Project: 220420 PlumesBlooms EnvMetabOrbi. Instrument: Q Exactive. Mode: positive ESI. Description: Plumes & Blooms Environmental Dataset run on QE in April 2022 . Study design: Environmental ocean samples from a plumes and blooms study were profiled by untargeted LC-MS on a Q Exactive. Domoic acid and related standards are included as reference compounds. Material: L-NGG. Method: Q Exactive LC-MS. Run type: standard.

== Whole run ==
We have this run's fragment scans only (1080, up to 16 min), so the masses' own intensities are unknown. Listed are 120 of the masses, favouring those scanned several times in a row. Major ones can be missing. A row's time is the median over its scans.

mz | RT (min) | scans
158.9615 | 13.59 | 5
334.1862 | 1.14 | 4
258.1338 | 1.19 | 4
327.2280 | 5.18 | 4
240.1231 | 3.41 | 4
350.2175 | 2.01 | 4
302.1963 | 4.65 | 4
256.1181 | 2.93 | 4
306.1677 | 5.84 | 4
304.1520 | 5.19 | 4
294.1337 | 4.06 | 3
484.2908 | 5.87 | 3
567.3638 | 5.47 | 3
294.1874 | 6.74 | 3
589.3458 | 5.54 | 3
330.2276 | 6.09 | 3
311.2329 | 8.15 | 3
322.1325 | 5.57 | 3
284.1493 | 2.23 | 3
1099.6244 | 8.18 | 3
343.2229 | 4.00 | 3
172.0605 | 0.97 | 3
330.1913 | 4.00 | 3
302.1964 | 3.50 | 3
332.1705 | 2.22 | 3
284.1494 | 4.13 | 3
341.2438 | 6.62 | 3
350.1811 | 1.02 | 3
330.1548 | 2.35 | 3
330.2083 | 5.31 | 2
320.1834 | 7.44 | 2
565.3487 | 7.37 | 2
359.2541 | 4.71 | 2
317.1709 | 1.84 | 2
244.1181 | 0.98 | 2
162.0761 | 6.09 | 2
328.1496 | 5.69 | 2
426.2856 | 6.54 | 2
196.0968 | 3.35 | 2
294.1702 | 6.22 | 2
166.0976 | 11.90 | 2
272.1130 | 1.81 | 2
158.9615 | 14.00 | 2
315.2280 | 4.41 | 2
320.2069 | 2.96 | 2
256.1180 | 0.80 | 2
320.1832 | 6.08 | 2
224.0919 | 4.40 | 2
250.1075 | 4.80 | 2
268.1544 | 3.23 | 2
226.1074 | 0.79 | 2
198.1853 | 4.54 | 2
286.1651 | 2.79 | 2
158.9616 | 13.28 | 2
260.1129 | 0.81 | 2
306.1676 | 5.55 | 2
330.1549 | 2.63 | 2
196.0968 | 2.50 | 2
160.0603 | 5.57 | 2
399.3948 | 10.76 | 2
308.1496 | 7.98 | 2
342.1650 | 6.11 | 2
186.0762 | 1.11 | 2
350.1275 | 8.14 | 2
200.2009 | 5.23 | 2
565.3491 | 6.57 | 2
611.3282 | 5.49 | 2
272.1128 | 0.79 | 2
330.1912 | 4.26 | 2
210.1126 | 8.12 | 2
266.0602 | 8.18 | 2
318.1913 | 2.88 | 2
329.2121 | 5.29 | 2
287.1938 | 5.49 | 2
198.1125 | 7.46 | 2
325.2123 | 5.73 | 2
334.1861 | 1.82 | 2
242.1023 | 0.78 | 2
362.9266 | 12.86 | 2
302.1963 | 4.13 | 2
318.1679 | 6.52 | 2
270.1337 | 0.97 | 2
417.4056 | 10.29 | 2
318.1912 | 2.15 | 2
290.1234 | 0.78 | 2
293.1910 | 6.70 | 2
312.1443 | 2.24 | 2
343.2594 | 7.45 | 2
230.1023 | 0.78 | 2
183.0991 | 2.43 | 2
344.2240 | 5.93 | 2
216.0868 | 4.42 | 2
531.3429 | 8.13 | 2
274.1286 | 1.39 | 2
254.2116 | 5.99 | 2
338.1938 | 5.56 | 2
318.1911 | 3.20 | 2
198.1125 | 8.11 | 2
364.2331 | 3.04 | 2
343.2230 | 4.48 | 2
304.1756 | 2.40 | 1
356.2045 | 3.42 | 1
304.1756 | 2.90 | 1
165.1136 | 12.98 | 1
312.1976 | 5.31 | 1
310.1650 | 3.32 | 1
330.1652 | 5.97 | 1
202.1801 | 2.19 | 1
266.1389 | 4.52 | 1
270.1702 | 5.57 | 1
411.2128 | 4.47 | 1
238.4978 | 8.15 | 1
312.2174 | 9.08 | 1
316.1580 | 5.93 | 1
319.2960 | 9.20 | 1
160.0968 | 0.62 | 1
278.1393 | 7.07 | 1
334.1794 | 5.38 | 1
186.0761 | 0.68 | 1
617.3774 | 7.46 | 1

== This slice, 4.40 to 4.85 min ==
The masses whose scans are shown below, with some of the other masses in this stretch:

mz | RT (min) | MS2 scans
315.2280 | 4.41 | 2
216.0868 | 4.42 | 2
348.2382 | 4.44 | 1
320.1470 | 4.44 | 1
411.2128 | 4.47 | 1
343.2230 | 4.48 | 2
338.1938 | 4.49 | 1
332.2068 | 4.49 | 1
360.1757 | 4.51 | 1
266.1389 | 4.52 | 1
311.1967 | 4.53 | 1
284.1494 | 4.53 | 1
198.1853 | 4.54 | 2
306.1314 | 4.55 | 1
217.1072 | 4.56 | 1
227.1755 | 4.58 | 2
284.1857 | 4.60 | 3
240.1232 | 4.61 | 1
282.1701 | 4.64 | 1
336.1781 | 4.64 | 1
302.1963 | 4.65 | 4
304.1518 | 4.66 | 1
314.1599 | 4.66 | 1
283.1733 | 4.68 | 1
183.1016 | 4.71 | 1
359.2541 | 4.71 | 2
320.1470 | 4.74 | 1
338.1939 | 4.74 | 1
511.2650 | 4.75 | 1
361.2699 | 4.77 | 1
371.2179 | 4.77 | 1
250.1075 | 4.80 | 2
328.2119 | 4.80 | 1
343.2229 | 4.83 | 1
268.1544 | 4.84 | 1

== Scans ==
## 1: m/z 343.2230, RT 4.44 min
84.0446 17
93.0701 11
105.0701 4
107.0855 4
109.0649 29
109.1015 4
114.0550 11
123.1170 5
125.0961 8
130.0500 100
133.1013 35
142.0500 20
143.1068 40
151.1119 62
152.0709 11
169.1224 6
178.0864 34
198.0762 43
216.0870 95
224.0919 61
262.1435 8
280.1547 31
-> Ion formula probably C17H31N2O5+. (p = 0.77)

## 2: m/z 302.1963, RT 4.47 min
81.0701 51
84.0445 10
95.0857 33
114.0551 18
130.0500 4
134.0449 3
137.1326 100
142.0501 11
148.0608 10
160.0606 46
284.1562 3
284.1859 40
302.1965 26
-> Ion C15H28NO5+, likely [M+H]+ of C15H27NO5; structure open. (p = 0.98).
Candidates for C15H27NO5 [M+H]+, with the chance of each:
CC(C)=CCCC(C)(O)CCNC(CCC(=O)O)C(=O)O (in silico) (0.11)
not listed (0.89)

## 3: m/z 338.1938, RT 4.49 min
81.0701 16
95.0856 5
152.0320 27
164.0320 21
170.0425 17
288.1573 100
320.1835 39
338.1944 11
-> Losses from the precursor: H2O to 320.1835. Ion C16H29NNaO5+, likely [M+Na]+ of C16H29NO5; structure open. (p = 0.73) Class: Carboxylic acids and derivatives. This ion alone may not settle the call.

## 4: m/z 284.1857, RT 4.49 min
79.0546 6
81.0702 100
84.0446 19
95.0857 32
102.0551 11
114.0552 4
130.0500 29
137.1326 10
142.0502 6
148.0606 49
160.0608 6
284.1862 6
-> N-geranyl-L-glutamic acid, C15H25NO4, [M+H]+, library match (level 2). SMILES C(C=C(C)C)CC(C)=CCNC(CCC(=O)O)C(=O)O

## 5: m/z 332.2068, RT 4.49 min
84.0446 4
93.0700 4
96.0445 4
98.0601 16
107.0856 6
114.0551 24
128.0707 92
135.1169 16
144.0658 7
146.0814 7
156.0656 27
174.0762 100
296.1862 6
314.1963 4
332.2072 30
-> Ion C16H30NO6+, likely [M+H]+ of C16H29NO6; structure open. (p = 0.88)

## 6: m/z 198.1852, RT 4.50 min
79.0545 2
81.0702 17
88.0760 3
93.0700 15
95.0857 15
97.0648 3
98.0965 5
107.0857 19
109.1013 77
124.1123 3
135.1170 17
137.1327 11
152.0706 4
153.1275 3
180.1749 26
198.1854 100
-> Ion C12H24NO+, likely [M+H]+ of C12H23NO; structure open. (p = 0.85)

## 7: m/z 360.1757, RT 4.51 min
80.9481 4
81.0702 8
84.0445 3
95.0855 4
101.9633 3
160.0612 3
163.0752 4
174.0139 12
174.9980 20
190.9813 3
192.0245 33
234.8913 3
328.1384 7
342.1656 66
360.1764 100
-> Elutes with scan 3, and the two masses fit one molecule, C16H29NO5, as [M+Na]+ there and [M+2Na-H]+ here. Going by this scan only: Losses from the precursor: H2O to 342.1656. Small ions: 95.0855 C7H11+, 81.0702 C6H9+. Tentative formulas, best first: C17H31NO3PS+, score 0.10. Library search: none.

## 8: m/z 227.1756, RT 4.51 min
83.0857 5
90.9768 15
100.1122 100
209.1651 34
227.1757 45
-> Composition C12H23N2O2+; not identified further. (p = 1.00)

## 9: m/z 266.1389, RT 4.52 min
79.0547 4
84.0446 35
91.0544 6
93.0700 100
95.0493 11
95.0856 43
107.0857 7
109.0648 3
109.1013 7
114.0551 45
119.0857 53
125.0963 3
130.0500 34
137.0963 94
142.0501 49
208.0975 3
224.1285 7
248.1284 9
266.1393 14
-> Composition C14H20NO4+; not identified further. (p = 1.00)

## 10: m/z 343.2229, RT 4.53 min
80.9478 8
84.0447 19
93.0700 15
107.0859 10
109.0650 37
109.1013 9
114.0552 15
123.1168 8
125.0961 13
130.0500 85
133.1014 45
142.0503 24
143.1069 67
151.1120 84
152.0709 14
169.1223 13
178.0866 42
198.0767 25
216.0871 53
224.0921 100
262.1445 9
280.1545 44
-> Ion formula probably C17H31N2O5+. (p = 0.77)

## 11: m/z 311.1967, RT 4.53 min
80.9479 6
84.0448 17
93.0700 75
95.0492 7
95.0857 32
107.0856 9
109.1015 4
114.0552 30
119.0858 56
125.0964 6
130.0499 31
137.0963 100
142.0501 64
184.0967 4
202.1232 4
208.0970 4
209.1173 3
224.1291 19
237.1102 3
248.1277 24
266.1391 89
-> Losses from the precursor: C2H7N to 266.1391. Ion formula probably C16H27N2O4+. (p = 0.58)

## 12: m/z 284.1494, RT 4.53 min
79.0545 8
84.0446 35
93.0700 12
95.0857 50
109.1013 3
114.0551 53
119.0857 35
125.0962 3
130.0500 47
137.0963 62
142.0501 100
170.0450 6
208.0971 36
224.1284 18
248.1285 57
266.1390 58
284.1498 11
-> Composition C14H22NO5+; not identified further. (p = 1.00)

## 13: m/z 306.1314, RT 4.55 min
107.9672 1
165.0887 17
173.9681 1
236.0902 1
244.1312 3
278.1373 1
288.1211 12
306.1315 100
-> Composition C14H21NNaO5+; not identified further. (p = 0.97)

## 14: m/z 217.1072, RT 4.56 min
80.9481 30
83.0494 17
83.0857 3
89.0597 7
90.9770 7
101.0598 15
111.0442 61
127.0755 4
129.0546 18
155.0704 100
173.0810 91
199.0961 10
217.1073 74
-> Composition C10H17O5+; not identified further. (p = 0.99)

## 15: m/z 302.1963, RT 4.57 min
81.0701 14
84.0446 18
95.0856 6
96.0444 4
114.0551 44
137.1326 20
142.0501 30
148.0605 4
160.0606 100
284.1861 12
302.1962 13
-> Ion C15H28NO5+, likely [M+H]+ of C15H27NO5; structure open. (p = 0.99).
Candidates for C15H27NO5 [M+H]+, with the chance of each:
CC(C)=CCCC(C)(O)CCNC(CCC(=O)O)C(=O)O (in silico) (0.11)
not listed (0.89)

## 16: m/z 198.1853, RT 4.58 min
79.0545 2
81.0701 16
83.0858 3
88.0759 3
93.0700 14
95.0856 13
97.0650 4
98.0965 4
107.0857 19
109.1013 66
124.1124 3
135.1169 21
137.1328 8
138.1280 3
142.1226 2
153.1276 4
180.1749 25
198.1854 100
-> Ion C12H24NO+, likely [M+H]+ of C12H23NO; structure open. (p = 0.85)

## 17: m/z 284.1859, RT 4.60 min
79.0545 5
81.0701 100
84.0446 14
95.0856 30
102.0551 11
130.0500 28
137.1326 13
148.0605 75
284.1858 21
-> Level 2: N-geranyl-L-glutamic acid | C15H26NO4 | [M]+ | CC(C)=CCCC(C)=CC[NH2+]C(CCC(=O)O)C(=O)O A positional isomer or stereoisomer could give the same spectrum.

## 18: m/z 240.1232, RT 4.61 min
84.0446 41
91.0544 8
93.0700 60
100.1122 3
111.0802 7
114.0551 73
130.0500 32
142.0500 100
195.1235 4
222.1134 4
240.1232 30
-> Composition C12H18NO4+; not identified further. (p = 1.00)

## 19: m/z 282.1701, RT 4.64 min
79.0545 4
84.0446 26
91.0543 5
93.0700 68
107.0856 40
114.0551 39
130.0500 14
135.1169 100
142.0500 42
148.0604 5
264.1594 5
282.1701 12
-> Composition C15H24NO4+; not identified further. (p = 1.00)

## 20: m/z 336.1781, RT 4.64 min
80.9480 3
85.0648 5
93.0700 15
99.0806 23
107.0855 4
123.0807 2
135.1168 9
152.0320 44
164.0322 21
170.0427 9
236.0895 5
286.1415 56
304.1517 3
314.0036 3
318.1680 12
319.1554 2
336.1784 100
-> Losses from the precursor: H2O to 318.1680. Ion C16H27NNaO5+, likely [M+Na]+ of C16H27NO5; structure open. This ion alone may not settle the call. (p = 0.85)

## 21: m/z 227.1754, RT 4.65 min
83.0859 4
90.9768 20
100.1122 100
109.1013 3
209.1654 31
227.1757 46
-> Composition C12H23N2O2+; not identified further. (p = 1.00)

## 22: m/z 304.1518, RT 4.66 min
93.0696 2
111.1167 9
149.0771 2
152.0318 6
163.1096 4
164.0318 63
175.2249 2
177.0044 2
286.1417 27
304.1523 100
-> Losses from the precursor: H2O to 286.1417. Ion C15H23NNaO4+, likely [M+Na]+ of C15H23NO4; structure open. This ion alone may not settle the call. (p = 0.71)

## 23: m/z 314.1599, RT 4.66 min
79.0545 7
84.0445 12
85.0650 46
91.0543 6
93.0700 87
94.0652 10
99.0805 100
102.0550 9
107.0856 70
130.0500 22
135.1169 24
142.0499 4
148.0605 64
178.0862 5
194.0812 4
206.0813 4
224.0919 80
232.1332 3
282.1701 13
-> Likely CC(=CCNC(CCC(=O)O)C(=O)O)CCC=C(C)C(=O)O (C15H23NO6, [M+H]+). (p = 0.75).
Candidates for C15H23NO6 [M+H]+, with the chance of each:
CC(=CCNC(CCC(=O)O)C(=O)O)CCC=C(C)C(=O)O (0.75)
not listed (0.25)

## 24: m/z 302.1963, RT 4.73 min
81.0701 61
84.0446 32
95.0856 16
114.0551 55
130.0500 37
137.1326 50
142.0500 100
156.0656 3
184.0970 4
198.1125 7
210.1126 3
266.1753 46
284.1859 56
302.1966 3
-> Ion C15H28NO5+, likely [M+H]+ of C15H27NO5; structure open. (p = 0.97).
Candidates for C15H27NO5 [M+H]+, with the chance of each:
CC(C)=CCCC(C)(O)CCNC(CCC(=O)O)C(=O)O (in silico) (0.11)
not listed (0.89)

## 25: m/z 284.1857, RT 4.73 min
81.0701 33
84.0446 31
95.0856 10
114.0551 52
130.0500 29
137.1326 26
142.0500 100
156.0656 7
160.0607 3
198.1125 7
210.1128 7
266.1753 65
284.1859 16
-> Losses from the precursor: H2O to 266.1753. Composition C15H26NO4+; not identified further. This scan alone may not settle the call. (p = 0.97)

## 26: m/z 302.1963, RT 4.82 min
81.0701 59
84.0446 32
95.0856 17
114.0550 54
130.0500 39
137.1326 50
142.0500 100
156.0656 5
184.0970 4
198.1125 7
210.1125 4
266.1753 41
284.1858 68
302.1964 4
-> Ion C15H28NO5+, likely [M+H]+ of C15H27NO5; structure open. (p = 0.96).
Candidates for C15H27NO5 [M+H]+, with the chance of each:
CC(C)=CCCC(C)(O)CCNC(CCC(=O)O)C(=O)O (in silico) (0.11)
not listed (0.89)

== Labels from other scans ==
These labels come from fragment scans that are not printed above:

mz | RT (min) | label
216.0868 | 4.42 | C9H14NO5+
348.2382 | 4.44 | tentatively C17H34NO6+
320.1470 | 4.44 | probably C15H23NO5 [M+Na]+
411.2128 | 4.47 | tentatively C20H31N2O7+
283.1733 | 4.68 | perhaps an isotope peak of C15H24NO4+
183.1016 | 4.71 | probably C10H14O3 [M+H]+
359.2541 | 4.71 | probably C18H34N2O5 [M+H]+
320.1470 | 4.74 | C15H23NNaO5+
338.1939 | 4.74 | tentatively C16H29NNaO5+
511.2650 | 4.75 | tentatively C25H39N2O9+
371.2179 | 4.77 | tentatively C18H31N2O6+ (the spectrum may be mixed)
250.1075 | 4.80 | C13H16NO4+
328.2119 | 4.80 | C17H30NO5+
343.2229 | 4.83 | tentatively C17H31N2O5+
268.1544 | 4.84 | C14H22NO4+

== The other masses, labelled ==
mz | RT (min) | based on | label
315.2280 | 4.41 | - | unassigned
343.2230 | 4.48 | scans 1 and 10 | tentatively C17H31N2O5+
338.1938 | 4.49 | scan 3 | probably C16H29NO5 [M+Na]+
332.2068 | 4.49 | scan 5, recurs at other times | probably C16H29NO6 [M+H]+ (perhaps background, or a peak's tail)
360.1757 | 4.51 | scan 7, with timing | probably [M+2Na-H]+ of the molecule that gives 338.1938 (C16H29NO5)
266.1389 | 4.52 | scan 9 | C14H20NO4+
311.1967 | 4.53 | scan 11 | tentatively C16H27N2O4+
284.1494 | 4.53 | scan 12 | C14H22NO5+
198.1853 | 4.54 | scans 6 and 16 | probably C12H23NO [M+H]+
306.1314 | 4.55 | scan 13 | C14H21NNaO5+
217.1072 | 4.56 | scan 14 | C10H17O5+
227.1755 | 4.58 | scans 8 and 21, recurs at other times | C12H23N2O2+ (perhaps background, or a peak's tail)
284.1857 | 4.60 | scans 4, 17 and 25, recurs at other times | putatively N-geranyl-L-glutamic acid, C15H25NO4 [M+H]+ (perhaps background, or a peak's tail)
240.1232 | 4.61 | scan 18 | C12H18NO4+
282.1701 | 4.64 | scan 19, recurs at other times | C15H24NO4+ (perhaps background, or a peak's tail)
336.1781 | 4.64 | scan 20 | probably C16H27NO5 [M+Na]+
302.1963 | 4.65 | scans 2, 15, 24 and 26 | probably C15H27NO5 [M+H]+
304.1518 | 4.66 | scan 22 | probably C15H23NO4 [M+Na]+
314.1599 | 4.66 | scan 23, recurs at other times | likely CC(=CCNC(CCC(=O)O)C(=O)O)CCC=C(C)C(=O)O, C15H23NO6 [M+H]+ (perhaps background, or a peak's tail)
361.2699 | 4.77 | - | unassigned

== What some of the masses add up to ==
- At 4.49 min, 2 masses probably come from one molecule, C16H29NO5: 338.1938 [M+Na]+ and 360.1757 [M+2Na-H]+.